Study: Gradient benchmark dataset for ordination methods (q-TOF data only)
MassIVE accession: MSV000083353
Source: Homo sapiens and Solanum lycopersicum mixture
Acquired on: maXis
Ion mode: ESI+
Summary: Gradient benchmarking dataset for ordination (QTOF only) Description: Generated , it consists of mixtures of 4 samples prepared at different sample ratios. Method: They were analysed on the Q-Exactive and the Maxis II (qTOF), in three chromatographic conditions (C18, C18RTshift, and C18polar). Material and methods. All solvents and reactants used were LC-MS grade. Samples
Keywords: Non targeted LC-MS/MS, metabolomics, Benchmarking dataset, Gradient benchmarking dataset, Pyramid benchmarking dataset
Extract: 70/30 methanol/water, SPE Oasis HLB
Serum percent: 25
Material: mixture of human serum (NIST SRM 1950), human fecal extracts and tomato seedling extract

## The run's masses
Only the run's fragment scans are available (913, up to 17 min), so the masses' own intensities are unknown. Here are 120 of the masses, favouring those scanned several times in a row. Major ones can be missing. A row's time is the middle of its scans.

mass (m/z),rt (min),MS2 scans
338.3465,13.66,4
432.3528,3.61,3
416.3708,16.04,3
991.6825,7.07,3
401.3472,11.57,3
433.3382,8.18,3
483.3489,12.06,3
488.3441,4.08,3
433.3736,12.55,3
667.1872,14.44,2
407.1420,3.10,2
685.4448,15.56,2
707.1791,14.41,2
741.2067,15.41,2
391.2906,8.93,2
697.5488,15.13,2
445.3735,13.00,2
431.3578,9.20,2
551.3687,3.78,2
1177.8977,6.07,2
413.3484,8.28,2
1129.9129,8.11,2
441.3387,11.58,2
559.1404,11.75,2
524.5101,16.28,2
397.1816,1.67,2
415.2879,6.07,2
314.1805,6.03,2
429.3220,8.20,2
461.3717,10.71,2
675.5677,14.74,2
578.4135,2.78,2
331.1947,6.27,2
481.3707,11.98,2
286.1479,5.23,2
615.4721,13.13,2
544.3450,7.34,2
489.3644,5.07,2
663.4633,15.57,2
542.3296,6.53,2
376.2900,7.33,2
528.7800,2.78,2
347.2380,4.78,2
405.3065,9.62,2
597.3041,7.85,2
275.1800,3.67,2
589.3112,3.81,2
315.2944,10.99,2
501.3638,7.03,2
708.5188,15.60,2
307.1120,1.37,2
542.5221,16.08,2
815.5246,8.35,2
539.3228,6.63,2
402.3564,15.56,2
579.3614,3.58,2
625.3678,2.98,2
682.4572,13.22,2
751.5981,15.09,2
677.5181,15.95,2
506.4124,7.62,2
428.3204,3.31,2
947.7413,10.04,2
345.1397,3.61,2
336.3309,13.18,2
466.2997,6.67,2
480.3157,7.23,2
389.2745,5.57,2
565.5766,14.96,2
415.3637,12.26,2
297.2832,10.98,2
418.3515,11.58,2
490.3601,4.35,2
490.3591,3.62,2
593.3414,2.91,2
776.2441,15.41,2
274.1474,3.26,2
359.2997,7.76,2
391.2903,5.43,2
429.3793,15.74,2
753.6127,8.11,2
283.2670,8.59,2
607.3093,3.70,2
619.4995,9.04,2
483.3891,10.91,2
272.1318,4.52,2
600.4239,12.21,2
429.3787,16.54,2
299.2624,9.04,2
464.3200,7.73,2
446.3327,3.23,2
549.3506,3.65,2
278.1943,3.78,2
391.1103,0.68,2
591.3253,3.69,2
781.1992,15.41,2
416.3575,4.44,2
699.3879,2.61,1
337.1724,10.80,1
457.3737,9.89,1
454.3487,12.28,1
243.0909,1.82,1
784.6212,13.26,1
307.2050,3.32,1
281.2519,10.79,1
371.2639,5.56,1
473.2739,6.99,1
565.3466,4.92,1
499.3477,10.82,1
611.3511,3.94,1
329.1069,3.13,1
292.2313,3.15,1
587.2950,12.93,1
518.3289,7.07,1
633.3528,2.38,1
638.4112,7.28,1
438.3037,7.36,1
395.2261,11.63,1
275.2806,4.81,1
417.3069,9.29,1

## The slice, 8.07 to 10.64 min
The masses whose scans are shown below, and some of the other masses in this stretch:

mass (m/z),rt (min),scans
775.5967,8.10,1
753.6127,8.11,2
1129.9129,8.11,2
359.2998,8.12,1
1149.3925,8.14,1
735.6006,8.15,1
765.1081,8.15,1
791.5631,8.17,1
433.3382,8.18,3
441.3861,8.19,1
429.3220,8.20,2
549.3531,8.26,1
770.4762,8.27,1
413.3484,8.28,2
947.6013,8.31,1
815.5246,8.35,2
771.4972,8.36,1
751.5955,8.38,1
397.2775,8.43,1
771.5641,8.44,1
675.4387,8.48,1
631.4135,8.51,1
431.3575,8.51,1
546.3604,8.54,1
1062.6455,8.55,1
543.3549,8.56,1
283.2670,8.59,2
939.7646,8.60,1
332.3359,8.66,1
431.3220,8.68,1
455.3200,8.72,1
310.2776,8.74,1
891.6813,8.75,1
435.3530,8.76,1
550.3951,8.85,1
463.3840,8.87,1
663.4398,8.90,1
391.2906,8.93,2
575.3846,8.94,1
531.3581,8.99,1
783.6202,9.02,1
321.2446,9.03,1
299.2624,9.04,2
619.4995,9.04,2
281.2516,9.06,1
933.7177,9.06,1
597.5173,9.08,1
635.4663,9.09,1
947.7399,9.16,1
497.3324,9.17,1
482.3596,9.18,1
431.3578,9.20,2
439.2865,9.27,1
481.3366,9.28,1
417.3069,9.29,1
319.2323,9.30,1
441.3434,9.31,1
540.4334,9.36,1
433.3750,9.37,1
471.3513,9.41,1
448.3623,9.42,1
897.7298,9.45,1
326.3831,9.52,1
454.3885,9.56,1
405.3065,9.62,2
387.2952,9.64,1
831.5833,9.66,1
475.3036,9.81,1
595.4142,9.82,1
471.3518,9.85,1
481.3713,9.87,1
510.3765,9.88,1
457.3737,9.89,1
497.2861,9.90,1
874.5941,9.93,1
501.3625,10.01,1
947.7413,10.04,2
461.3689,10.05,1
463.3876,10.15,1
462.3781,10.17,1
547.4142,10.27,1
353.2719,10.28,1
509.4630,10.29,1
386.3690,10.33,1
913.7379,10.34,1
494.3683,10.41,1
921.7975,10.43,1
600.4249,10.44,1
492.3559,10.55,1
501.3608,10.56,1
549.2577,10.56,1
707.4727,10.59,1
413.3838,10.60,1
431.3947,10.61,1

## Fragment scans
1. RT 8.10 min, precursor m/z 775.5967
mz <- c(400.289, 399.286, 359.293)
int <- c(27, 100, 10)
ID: Ion formula C48H80NaO6+; adduct and structure open. Estimated probability 1.00. Likely class: Steroids and steroid derivatives.

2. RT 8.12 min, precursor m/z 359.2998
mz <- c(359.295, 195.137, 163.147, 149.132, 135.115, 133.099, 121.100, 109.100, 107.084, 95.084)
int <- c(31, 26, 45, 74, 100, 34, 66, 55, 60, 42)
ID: [M+H-H2O]+ of C24H40O3; best candidate, uncertain: Lithocholic acid, CC(CCC(=O)O)C1CCC2C3CCC4CC(O)CCC4(C)C3CCC12C. Estimated probability 0.59.
Candidates for C24H40O3 [M+H-H2O]+, with the chance of each:
Lithocholic acid, CC(CCC(=O)O)C1CCC2C3CCC4CC(O)CCC4(C)C3CCC12C, p=0.59
CC(CCC(=O)O)C1CCC2C3CCC4CCCC(O)C4(C)C3CCC12C, p=0.04
7alpha-Hydroxy-5beta-cholan-24-oic Acid, CC(CCC(=O)O)C1CCC2C3C(O)CC4CCCCC4(C)C3CCC12C, p=0.03
other, p=0.34
Peak assignments:
359.295: C24H39O2+ (precursor)
195.137: C12H19O2+
163.147: C12H19+
149.132: C11H17+
135.115: C10H15+
121.100: C9H13+
109.100: C8H13+
107.084: C8H11+
95.084: C7H11+

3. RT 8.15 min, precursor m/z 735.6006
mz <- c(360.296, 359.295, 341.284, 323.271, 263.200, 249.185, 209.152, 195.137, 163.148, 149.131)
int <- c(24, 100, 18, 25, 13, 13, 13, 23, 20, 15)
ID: Tentatively CC(CCC(=O)OC1CCC2(C)C(CCC3C2CCC2(C)C(C(C)CCC(=O)O)CCC32)C1)C1CCC2C3CCC4CC(O)CCC4(C)C3CCC12C or a related isomer (C48H78O5, [M+H]+). Estimated probability 0.51.
Candidates for C48H78O5 [M+H]+, with the chance of each:
CC(CCC(=O)OC1CCC2(C)C(CCC3C2CCC2(C)C(C(C)CCC(=O)O)CCC32)C1)C1CCC2C3CCC4CC(O)CCC4(C)C3CCC12C, p=0.25
CC(CCC(=O)OC(=O)CCC(C)C1CCC2C3CCC4CC(O)CCC4(C)C3CCC12C)C1CCC2C3CCC4CC(O)CCC4(C)C3CCC12C, p=0.04
other, p=0.71
Peak assignments:
359.295: C24H39O2+
341.284: C24H37O+
323.271: C24H35+
263.200: C17H27O2+
249.185: C16H25O2+
209.152: C13H21O2+
195.137: C12H19O2+
163.148: C12H19+
149.131: C11H17+

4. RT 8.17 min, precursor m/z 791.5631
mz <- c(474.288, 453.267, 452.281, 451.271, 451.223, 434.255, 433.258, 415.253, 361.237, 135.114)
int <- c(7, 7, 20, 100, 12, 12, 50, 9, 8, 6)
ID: Ion formula probably C48H80KO6+. This ion alone may not settle the call. Much of the strong signal is not assigned to this ion.

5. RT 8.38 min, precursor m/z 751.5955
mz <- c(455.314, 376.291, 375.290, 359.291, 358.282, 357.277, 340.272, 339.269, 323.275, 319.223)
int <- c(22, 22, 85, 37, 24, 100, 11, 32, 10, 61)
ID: Ion formula probably C48H79O6+. This scan alone may not settle the call. Estimated probability 0.71.
Candidates for C48H78O6 [M+H]+, with the chance of each:
CC(CCC(=O)O)C1CCC2C3CCC4CC(OC(=O)CCC(C)C5CCC6C7CC(O)C8CC(O)CCC8(C)C7CCC56C)CCC4(C)C3CCC12C, p=0.08
CC(CCC(=O)OC1CCC2(C)C(CCC3C2CC(O)C2(C)C(C(C)CCC(=O)O)CCC32)C1)C1CCC2C3CCC4CC(O)CCC4(C)C3CCC12C, p=0.05
CC(CCC(=O)O)C1CCC2C3CCC4CC(OC(=O)CCC(C)C5CCC6C7CCC8CC(O)CCC8(C)C7CC(O)C56C)CCC4(C)C3CCC12C, p=0.05
CC(CCC(=O)OC1CCC2(C)C(C1)CC(O)C1C2CCC2(C)C(C(C)CCC(=O)O)CCC12)C1CCC2C3CCC4CC(O)CCC4(C)C3CCC12C (in silico), p=0.04
CC(CCC(=O)O)C1CCC2C3CCC4CC(OC(=O)CCC(C)C5CCC6C7C(O)CC8CC(O)CCC8(C)C7CCC56C)CCC4(C)C3CCC12C, p=0.03
other, p=0.75
Peak assignments:
455.314: C29H43O4+
375.290: C24H39O3+
359.291: C24H39O2+
357.277: C24H37O2+
339.269: C24H35O+
323.275: C24H35+
319.223: C20H31O3+

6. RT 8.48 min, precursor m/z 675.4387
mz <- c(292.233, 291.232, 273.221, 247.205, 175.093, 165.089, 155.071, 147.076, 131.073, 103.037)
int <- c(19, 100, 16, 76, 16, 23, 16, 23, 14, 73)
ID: Ion formula probably C35H63O12+. This ion alone may not settle the call. Estimated probability 0.61.
Peak assignments:
291.232: C19H31O2+
273.221: C19H29O+
247.205: C17H27O+
165.089: C10H13O2+
155.071: C8H11O3+

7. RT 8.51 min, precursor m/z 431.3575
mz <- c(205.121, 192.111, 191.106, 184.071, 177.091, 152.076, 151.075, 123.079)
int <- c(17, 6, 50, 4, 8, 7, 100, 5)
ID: Ion formula probably C28H47O3+. Estimated probability 0.82.
Candidates for C28H46O3 [M+H]+, with the chance of each:
Cc1c(O)cc2c(c1C)OC(C)(CCCC(C)CCCC(C)CCCC(C)C=O)CC2 (in silico), p=0.13
Cc1c(O)cc2c(c1C)OC(C)(CCCC(C)CCCC(C)CCC1OC1(C)C)CC2 (in silico), p=0.04
other, p=0.83
Peak assignments:
205.121: C13H17O2+
191.106: C12H15O2+
177.091: C11H13O2+
151.075: C9H11O2+
123.079: C8H11O+

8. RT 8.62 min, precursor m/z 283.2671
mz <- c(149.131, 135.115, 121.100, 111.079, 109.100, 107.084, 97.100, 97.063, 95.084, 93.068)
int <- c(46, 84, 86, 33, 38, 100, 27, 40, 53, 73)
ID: Likely formula C18H34O2 ([M+H]+, ion C18H35O2+). Estimated probability 0.87.
Peak assignments:
149.131: C11H17+
135.115: C10H15+
121.100: C9H13+
111.079: C7H11O+
109.100: C8H13+
107.084: C8H11+
97.100: C7H13+
97.063: C6H9O+
95.084: C7H11+
93.068: C7H9+

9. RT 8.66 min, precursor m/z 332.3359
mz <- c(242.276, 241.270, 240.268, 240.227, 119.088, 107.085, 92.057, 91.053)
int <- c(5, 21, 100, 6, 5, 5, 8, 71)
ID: Tentatively Benzyl-dimethyl-tetradecylammonium, CCCCCCCCCCCCCC[N+](C)(C)Cc1ccccc1 or a related isomer (C23H42N, [M]+). Estimated probability 0.64.
Candidates, with the chance of each:
Benzyl-dimethyl-tetradecylammonium, CCCCCCCCCCCCCC[N+](C)(C)Cc1ccccc1 as [M]+, p=0.35
N-benzylhexadecan-1-amine, CCCCCCCCCCCCCCCCNCc1ccccc1 as [M+H]+, p=0.03
other, p=0.62
Peak assignments:
240.268: C16H34N+ (C7H8 lost)
107.085: C8H11+
91.053: C7H7+

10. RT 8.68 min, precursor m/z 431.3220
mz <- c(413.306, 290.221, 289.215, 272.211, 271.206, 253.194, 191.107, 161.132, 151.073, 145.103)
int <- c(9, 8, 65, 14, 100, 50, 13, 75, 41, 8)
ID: Likely formula C27H42O4 ([M+H]+, ion C27H43O4+). Estimated probability 0.87.
Candidates for C27H42O4 [M+H]+, with the chance of each:
1beta-Hydroxycrabbogenin, C=C1CCC2(OC1)OC1CC3C4CCC5CC(O)CC(O)C5(C)C4CCC3(C)C1C2C, p=0.10
CC1C2C(CC3C4CCC5CC(O)CCC5(C)C4C=CC32C)OC12CCC(C)(O)CO2, p=0.05
Nuatigenin, CC1C2C(CC3C4CC=C5CC(O)CCC5(C)C4CCC32C)OC12CCC(C)(CO)O2, p=0.04
other, p=0.81
Peak assignments:
413.306: C27H41O3+ (H2O lost)
289.215: C19H29O2+
271.206: C19H27O+
253.194: C19H25+
191.107: C12H15O2+
161.132: C12H17+
145.103: C11H13+

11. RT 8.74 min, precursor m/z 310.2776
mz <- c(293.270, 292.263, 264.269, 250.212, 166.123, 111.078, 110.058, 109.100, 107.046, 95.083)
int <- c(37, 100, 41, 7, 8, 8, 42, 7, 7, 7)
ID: Ion formula probably C19H36NO2+. This scan alone may not settle the call. Estimated probability 0.75.
Peak assignments:
292.263: C19H34NO+ (H2O lost)
264.269: C18H34N+ (CH2O2 lost)
166.123: C10H16NO+
110.058: C6H8NO+
109.100: C8H13+

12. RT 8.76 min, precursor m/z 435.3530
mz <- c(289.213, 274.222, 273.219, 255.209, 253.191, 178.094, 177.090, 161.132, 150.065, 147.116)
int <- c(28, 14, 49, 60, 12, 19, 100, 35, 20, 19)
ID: Ion formula probably C27H47O4+. Estimated probability 0.50.
Candidates for C27H46O4 [M+H]+, with the chance of each:
CC(CO)CCC1(O)OC2CC3C4CCC5CC(O)CCC5(C)C4CCC3(C)C2C1C, p=0.12
CC(C)CCC(O)C(C)(O)C1CCC2C3CC(=O)C4CC(O)CCC4(C)C3CCC21C, p=0.04
other, p=0.84
Peak assignments:
289.213: C19H29O2+
273.219: C19H29O+
177.090: C11H13O2+
161.132: C12H17+
147.116: C11H15+

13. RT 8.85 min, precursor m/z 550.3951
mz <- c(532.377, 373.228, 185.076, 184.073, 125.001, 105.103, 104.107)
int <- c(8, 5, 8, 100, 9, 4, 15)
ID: Lipid LPC 20:1 (C28H56NO7P, [M+H]+); chains and positions are not fixed. Estimated probability 0.96.
Peak assignments:
532.377: C28H55NO6P+ (H2O lost)
184.073: C5H15NO4P+
125.001: C2H6O4P+
104.107: C5H14NO+

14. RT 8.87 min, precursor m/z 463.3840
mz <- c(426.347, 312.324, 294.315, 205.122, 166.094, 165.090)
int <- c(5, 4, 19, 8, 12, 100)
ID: Likely formula C29H50O4 ([M+H]+, ion C29H51O4+). Estimated probability 0.76.
Peak assignments:
205.122: C13H17O2+
165.090: C10H13O2+

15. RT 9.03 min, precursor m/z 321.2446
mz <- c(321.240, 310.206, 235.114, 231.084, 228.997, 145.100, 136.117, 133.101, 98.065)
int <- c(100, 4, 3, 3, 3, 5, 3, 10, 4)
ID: Ion formula C20H33O3+; adduct and structure open. This scan alone may not settle the call.

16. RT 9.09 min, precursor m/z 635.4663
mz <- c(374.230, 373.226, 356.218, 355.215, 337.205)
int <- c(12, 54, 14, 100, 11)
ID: Ion formula C36H68KO6+; adduct and structure open. This ion alone may not settle the call.

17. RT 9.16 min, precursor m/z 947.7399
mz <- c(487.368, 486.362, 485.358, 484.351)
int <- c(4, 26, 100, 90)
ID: Ion formula probably C58H100NaO8+. This ion alone may not settle the call. Estimated probability 0.68.

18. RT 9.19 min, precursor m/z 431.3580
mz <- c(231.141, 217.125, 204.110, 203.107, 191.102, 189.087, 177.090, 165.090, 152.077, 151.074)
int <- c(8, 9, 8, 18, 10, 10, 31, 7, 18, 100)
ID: Ion formula probably C28H47O3+. Estimated probability 0.79.
Candidates for C28H46O3 [M+H]+, with the chance of each:
Cc1c(O)cc2c(c1C)OC(C)(C(=O)CCC(C)CCCC(C)CCCC(C)C)CC2 (in silico), p=0.08
Cc1c(O)cc2c(c1C)OC(C)(CCCC(C)CCCC(C)CCCC(C)C)CC2=O, p=0.05
Cc1cc(O)c(C=O)c2c1OC(C)(CCCC(C)CCCC(C)CCCC(C)C)CC2, p=0.04
Cc1c(O)cc2c(c1C)OC(C)(CCCC(C)CCCC(C)CCCC(C)C=O)CC2 (in silico), p=0.03
other, p=0.80
Peak assignments:
203.107: C13H15O2+
177.090: C11H13O2+
165.090: C10H13O2+
151.074: C9H11O2+

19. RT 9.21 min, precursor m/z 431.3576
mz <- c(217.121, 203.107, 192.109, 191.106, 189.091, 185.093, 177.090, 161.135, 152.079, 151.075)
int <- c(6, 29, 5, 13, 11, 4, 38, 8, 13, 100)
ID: Ion formula probably C28H47O3+. Estimated probability 0.79.
Candidates for C28H46O3 [M+H]+, with the chance of each:
Cc1c(O)cc2c(c1C)OC(C)(C(=O)CCC(C)CCCC(C)CCCC(C)C)CC2 (in silico), p=0.08
Cc1c(O)cc2c(c1C)OC(C)(CCCC(C)CCCC(C)CCCC(C)C)CC2=O, p=0.05
Cc1cc(O)c(C=O)c2c1OC(C)(CCCC(C)CCCC(C)CCCC(C)C)CC2, p=0.04
Cc1c(O)cc2c(c1C)OC(C)(CCCC(C)CCCC(C)CCCC(C)C=O)CC2 (in silico), p=0.03
other, p=0.80
Peak assignments:
217.121: C14H17O2+
203.107: C13H15O2+
191.106: C12H15O2+
189.091: C12H13O2+
177.090: C11H13O2+
151.075: C9H11O2+

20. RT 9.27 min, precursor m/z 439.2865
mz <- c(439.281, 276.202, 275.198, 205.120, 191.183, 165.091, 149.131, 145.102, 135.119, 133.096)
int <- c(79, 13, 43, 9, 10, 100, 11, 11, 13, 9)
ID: Ion formula probably C21H44O7P+. This scan alone may not settle the call. Estimated probability 0.68.
Candidates for C21H43O7P [M+H]+, with the chance of each:
CCCCCCCCCCCCCCCC(=O)OCC(O)COP(=O)(O)OCC, p=0.44
other, p=0.56
Peak assignments:
439.281: C21H44O7P+ (precursor)
275.198: C18H27O2+
205.120: C13H17O2+
165.091: C10H13O2+
149.131: C11H17+
145.102: C11H13+

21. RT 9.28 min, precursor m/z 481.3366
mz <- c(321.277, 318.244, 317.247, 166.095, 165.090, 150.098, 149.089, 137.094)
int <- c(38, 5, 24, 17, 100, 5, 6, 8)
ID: Ion formula probably C31H45O4+. Estimated probability 0.70.
Peak assignments:
321.277: C21H37O2+
317.247: C21H33O2+
165.090: C10H13O2+

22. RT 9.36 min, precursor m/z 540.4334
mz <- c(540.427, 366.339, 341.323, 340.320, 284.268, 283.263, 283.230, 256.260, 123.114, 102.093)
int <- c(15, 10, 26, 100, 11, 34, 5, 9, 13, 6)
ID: Likely formula C31H57NO6 ([M+H]+, ion C31H58NO6+). Estimated probability 0.80. Likely class: Fatty Acyls.
Candidates for C31H57NO6 [M+H]+, with the chance of each:
CCCCCCCCCCCCCCCC(=O)OCCN1C(C)(C)CC(OC(=O)CCC(=O)O)CC1(C)C (in silico), p=0.23
other, p=0.77
Peak assignments:
540.427: C31H58NO6+ (precursor)
366.339: C23H44NO2+
340.320: C21H42NO2+
283.263: C18H35O2+
256.260: C16H34NO+

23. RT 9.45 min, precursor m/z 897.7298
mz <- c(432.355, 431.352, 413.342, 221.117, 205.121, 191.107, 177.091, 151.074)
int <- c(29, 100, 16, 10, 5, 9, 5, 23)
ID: Ion formula probably C56H97O8+. Estimated probability 0.61.
Peak assignments:
431.352: C28H47O3+
413.342: C28H45O2+
221.117: C13H17O3+
205.121: C13H17O2+
191.107: C12H15O2+
177.091: C11H13O2+
151.074: C9H11O2+

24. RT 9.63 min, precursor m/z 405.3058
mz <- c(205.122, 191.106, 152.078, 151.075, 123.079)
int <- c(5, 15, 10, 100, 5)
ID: [M+H]+ of C25H40O4; probably 11'-Carboxy-gamma-chromanol, Cc1c(O)cc2c(c1C)OC(C)(CCCC(C)CCCC(C)CCC(=O)O)CC2 or a near isomer. Estimated probability 0.71. Likely class: Prenol lipids.
Peak assignments:
205.122: C13H17O2+
191.106: C12H15O2+
151.075: C9H11O2+
123.079: C8H11O+

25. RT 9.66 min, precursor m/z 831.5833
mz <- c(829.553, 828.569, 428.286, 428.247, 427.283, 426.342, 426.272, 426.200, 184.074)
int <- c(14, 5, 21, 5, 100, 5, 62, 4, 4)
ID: Appears at about the same time as scan 24, and the two masses fit one molecule, C25H40O4, as [M+H]+ there and [2M+Na]+ here. So this ion is probably C50H80NaO8+.

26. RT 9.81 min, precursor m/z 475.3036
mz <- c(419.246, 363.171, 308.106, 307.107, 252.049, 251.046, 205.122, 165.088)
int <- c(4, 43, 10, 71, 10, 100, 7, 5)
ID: Likely formula C28H43O4P ([M+H]+, ion C28H44O4P+). Estimated probability 0.88.
Peak assignments:
363.171: C20H28O4P+
307.107: C16H20O4P+

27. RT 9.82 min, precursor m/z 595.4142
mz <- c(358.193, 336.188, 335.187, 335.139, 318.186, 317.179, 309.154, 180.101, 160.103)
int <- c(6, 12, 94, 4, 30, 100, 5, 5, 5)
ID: Ion formula probably C36H60KO4+. This ion alone may not settle the call. Much of the strong signal is not assigned to this ion.

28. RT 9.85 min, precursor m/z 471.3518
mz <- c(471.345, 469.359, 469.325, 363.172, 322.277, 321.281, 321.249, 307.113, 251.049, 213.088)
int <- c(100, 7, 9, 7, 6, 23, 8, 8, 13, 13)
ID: Ion formula probably C30H47O4+. This scan alone may not settle the call.

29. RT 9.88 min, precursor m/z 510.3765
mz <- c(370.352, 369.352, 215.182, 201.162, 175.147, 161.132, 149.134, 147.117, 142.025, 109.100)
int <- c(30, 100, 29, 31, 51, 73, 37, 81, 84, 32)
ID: Likely formula C29H52NO4P ([M+H]+, ion C29H53NO4P+). Estimated probability 0.73.
Candidates for C29H52NO4P [M+H]+, with the chance of each:
CC(C)CCCC(C)C1CCC2C3CC=C4CC(OP(=O)(O)OCCN)CCC4(C)C3CCC12C, p=0.22
CC(C)CCCC(C)C1CCC2C3CC=C4CC(NCCOP(=O)(O)O)CCC4(C)C3CCC12C (in silico), p=0.04
other, p=0.74
Peak assignments:
369.352: C27H45+
215.182: C16H23+
201.162: C15H21+
175.147: C13H19+
161.132: C12H17+
149.134: C11H17+
147.117: C11H15+
142.025: C2H9NO4P+
109.100: C8H13+

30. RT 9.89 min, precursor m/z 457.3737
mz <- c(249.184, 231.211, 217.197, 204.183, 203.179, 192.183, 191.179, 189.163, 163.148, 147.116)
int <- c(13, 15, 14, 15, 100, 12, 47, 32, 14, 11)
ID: Tentatively Oleanolic acid, CC1(C)CCC2(C(=O)O)CCC3(C)C(=CCC4C5(C)CCC(O)C(C)(C)C5CCC43C)C2C1 or a related isomer (C30H48O3, [M+H]+). Estimated probability 0.69. Likely class: Prenol lipids.
Candidates for C30H48O3 [M+H]+, with the chance of each:
Oleanolic acid, CC1(C)CCC2(C(=O)O)CCC3(C)C(=CCC4C5(C)CCC(O)C(C)(C)C5CCC43C)C2C1, p=0.11
Ursolic acid, CC1CCC2(C(=O)O)CCC3(C)C(=CCC4C5(C)CCC(O)C(C)(C)C5CCC43C)C2C1C, p=0.11
Katonic acid, CC1(C(=O)O)CCC2(C)CCC3(C)C(=CCC4C5(C)CCC(O)C(C)(C)C5CCC43C)C2C1, p=0.07
Ursolic acid (Malol), CC1CC(C(=O)O)C2CCC3(C)C(=CCC4C5(C)CCC(O)C(C)(C)C5CCC43C)C2C1C, p=0.05
Oleanolic Acid (Caryophyllin), CC1(C)CC(C(=O)O)C2CCC3(C)C(=CCC4C5(C)CCC(O)C(C)(C)C5CCC43C)C2C1, p=0.05
other, p=0.61
Peak assignments:
249.184: C16H25O2+
231.211: C17H27+
217.197: C16H25+
203.179: C15H23+
191.179: C14H23+
189.163: C14H21+
163.148: C12H19+
147.116: C11H15+

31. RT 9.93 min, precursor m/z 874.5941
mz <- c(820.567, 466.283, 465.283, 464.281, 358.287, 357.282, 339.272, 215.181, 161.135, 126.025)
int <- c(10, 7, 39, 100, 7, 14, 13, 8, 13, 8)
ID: Ion formula probably C50H84NO9S+. This scan alone may not settle the call. Estimated probability 0.60.
Candidates for C50H83NO9S [M+H]+, with the chance of each:
CC(CCC(=O)OC1CCC2(C)C(CCC3C2CC(O)C2(C)C(C(C)CCC(=O)NCCS(=O)(=O)O)CCC32)C1)C1CCC2C3C(O)CC4CC(O)CCC4(C)C3CCC12C, p=0.11
CC(CCC(=O)OC1CCC2(C)C(C1)CC(O)C1C2CCC2(C)C(C(C)CCC(=O)NCCS(=O)(=O)O)CCC12)C1CCC2C3C(O)CC4CC(O)CCC4(C)C3CCC12C, p=0.08
other, p=0.81
Peak assignments:
161.135: C9H21S+

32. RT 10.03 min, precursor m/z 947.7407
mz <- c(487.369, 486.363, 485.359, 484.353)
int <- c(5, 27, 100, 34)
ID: Ion formula probably C58H100NaO8+. This ion alone may not settle the call. Estimated probability 0.57.

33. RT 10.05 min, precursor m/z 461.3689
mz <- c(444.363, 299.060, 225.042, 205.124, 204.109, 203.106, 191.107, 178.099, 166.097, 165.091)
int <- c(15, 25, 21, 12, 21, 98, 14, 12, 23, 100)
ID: Ion formula probably C29H49O4+. Estimated probability 0.69.
Peak assignments:
205.124: C13H17O2+
203.106: C13H15O2+
191.107: C12H15O2+
165.091: C10H13O2+

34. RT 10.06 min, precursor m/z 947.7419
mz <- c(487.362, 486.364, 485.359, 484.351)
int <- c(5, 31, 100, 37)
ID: Ion formula probably C58H100NaO8+. This ion alone may not settle the call. Estimated probability 0.70.

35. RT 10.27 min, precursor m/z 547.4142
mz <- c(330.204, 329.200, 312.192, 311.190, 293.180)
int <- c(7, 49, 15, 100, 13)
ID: Ion formula C32H60KO4+; adduct and structure open. This ion alone may not settle the call. Much of the strong signal is not assigned to this ion.

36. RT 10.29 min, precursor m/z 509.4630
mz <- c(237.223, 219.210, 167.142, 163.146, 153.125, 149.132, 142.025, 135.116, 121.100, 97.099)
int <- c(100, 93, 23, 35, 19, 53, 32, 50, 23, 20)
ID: Ion formula C32H61O4+; adduct and structure open. Estimated probability 1.00.
Peak assignments:
237.223: C16H29O+
219.210: C16H27+
167.142: C11H19O+
149.132: C11H17+
135.116: C10H15+
121.100: C9H13+

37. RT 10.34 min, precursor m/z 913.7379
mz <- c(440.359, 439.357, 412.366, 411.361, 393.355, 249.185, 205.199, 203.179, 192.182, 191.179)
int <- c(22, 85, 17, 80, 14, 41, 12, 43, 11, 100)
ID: Ion formula C60H97O6+; adduct and structure open. Estimated probability 0.96.
Peak assignments:
439.357: C30H47O2+
411.361: C29H47O+
393.355: C29H45+
249.185: C16H25O2+
203.179: C15H23+
191.179: C14H23+

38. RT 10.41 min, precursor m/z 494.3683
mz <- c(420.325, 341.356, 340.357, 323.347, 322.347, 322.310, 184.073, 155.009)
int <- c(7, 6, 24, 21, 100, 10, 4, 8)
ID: Lipid LPE O-20:1 (C25H52NO6P, [M+H]+); chains and positions are not fixed. Estimated probability 0.96.
Peak assignments:
420.325: C22H47NO4P+ (C3H6O2 lost)
340.357: C22H46NO+
322.347: C22H44N+
322.310: C21H40NO+
184.073: C5H15NO4P+
155.009: C3H8O5P+

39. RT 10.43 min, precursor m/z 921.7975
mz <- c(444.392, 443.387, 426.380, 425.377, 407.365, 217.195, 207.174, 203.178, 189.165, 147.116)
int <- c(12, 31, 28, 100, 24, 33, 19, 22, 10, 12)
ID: Ion formula C60H105O6+; adduct and structure open. Estimated probability 0.96. Likely class: Prenol lipids.
Peak assignments:
443.387: C30H51O2+
425.377: C30H49O+
407.365: C30H47+
217.195: C16H25+
207.174: C14H23O+
203.178: C15H23+
189.165: C14H21+
147.116: C11H15+

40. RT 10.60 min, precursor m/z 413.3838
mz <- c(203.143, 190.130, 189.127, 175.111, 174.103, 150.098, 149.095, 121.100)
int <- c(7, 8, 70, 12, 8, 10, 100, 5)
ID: Tentatively alpha-Tocopherol, Cc1c(C)c2c(c(C)c1O)CCC(C)(CCCC(C)CCCC(C)CCCC(C)C)O2 or a related isomer (C29H50O2, [M+H-H2O]+). Estimated probability 0.61. Likely class: Prenol lipids.
Peak assignments:
203.143: C14H19O+
189.127: C13H17O+
175.111: C12H15O+
149.095: C10H13O+
121.100: C9H13+

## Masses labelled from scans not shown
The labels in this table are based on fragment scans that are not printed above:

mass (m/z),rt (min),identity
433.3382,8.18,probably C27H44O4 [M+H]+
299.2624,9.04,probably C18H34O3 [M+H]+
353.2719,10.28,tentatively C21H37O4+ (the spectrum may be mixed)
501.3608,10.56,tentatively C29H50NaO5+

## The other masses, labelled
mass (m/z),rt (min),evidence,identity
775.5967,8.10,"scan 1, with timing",probably [2M+Na]+ of the molecule that gives 359.2998 (tentatively Lithocholic acid)
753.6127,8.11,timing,probably [2M+H]+ of the molecule that gives 359.2998 (tentatively Lithocholic acid)
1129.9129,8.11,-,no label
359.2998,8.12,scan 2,"tentatively Lithocholic acid, C24H40O3 [M+H-H2O]+"
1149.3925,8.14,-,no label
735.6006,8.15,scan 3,"tentatively CC(CCC(=O)OC1CCC2(C)C(CCC3C2CCC2(C)C(C(C)CCC(=O)O)CCC32)C1)C1CCC2C3CCC4CC(O)CCC4(C)C3CCC12C or an isomer, C48H78O5 [M+H]+"
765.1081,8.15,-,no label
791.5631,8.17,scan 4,tentatively C48H80KO6+ (the spectrum may be mixed)
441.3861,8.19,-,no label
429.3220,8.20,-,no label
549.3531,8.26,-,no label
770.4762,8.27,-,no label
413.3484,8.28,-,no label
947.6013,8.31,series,"probably a PEG-type polymer or detergent, one of a series with steps of C2H4O"
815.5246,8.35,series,"probably a PEG-type polymer or detergent, one of a series with steps of C2H4O"
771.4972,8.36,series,"probably a PEG-type polymer or detergent, one of a series with steps of C2H4O"
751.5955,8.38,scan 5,tentatively C48H79O6+
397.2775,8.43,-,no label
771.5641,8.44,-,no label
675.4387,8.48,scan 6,tentatively C35H63O12+
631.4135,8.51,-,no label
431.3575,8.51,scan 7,tentatively C28H47O3+
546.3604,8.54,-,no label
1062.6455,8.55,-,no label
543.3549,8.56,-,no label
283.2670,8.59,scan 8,probably C18H34O2 [M+H]+
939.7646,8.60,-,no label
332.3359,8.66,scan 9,"tentatively Benzyl-dimethyl-tetradecylammonium or an isomer, C23H42N [M]+, usually a lab contaminant"
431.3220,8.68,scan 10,probably C27H42O4 [M+H]+
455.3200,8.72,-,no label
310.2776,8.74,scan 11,tentatively C19H36NO2+
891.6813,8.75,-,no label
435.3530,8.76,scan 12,tentatively C27H47O4+
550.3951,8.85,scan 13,"LPC 20:1, C28H56NO7P [M+H]+"
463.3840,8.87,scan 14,probably C29H50O4 [M+H]+
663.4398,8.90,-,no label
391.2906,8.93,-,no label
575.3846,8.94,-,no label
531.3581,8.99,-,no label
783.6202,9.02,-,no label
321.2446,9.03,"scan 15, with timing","probably C20H33O3+, though it may just be [M+Na]+ of the molecule that gives 299.2624 (C18H34O3)"
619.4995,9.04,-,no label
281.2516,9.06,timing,probably [M+H-H2O]+ of the molecule that gives 299.2624 (C18H34O3)
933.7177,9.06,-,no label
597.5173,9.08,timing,probably [2M+H]+ of the molecule that gives 299.2624 (C18H34O3)
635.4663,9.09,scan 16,probably C36H68KO6+
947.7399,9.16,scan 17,tentatively C58H100NaO8+
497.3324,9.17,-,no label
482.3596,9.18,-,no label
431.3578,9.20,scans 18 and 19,tentatively C28H47O3+
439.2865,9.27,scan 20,tentatively C21H44O7P+
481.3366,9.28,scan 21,tentatively C31H45O4+
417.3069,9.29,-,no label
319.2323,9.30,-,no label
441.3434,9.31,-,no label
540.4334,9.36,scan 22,probably C31H57NO6 [M+H]+
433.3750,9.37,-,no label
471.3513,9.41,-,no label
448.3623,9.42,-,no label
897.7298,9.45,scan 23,tentatively C56H97O8+
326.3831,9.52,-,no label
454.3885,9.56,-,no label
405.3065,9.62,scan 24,"likely 11'-Carboxy-gamma-chromanol or an isomer, C25H40O4 [M+H]+"
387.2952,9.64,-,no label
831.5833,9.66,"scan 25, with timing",probably [2M+Na]+ of the molecule that gives 405.3065 (likely 11'-Carboxy-gamma-chromanol or an isomer)
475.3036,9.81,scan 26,probably C28H43O4P [M+H]+
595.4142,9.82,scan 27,tentatively C36H60KO4+ (the spectrum may be mixed)
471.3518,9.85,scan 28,tentatively C30H47O4+
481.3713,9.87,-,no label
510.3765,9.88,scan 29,probably C29H52NO4P [M+H]+
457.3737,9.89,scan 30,"tentatively Oleanolic acid or an isomer, C30H48O3 [M+H]+"
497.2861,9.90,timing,probably [M+Na]+ of the molecule that gives 475.3036 (C28H43O4P)
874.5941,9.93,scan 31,tentatively C50H84NO9S+
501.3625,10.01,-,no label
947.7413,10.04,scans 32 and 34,tentatively C58H100NaO8+
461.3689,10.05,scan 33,tentatively C29H49O4+
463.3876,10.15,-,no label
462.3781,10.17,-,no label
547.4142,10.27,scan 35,probably C32H60KO4+ (the spectrum may be mixed)
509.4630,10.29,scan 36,C32H61O4+
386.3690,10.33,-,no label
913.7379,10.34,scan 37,C60H97O6+
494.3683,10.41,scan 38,"LPE O-20:1, C25H52NO6P [M+H]+"
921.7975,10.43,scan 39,C60H105O6+
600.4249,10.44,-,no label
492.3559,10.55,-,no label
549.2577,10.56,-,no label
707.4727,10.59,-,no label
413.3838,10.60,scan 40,"tentatively alpha-Tocopherol or an isomer, C29H50O2 [M+H-H2O]+"
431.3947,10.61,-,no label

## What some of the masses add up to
- At 8.12 min, 3 masses probably come from one molecule, tentatively Lithocholic acid (C24H40O3): 359.2998 [M+H-H2O]+, 753.6127 [2M+H]+ and 775.5967 [2M+Na]+.
- At 9.04 min, 3 masses probably come from one molecule, C18H34O3: 299.2624 [M+H]+, 281.2516 [M+H-H2O]+ and 597.5173 [2M+H]+.
- At 9.62 min, 2 masses probably come from one molecule, likely 11'-Carboxy-gamma-chromanol or an isomer (C25H40O4): 405.3065 [M+H]+ and 831.5833 [2M+Na]+.
- At 9.81 min, 2 masses probably come from one molecule, C28H43O4P: 475.3036 [M+H]+ and 497.2861 [M+Na]+.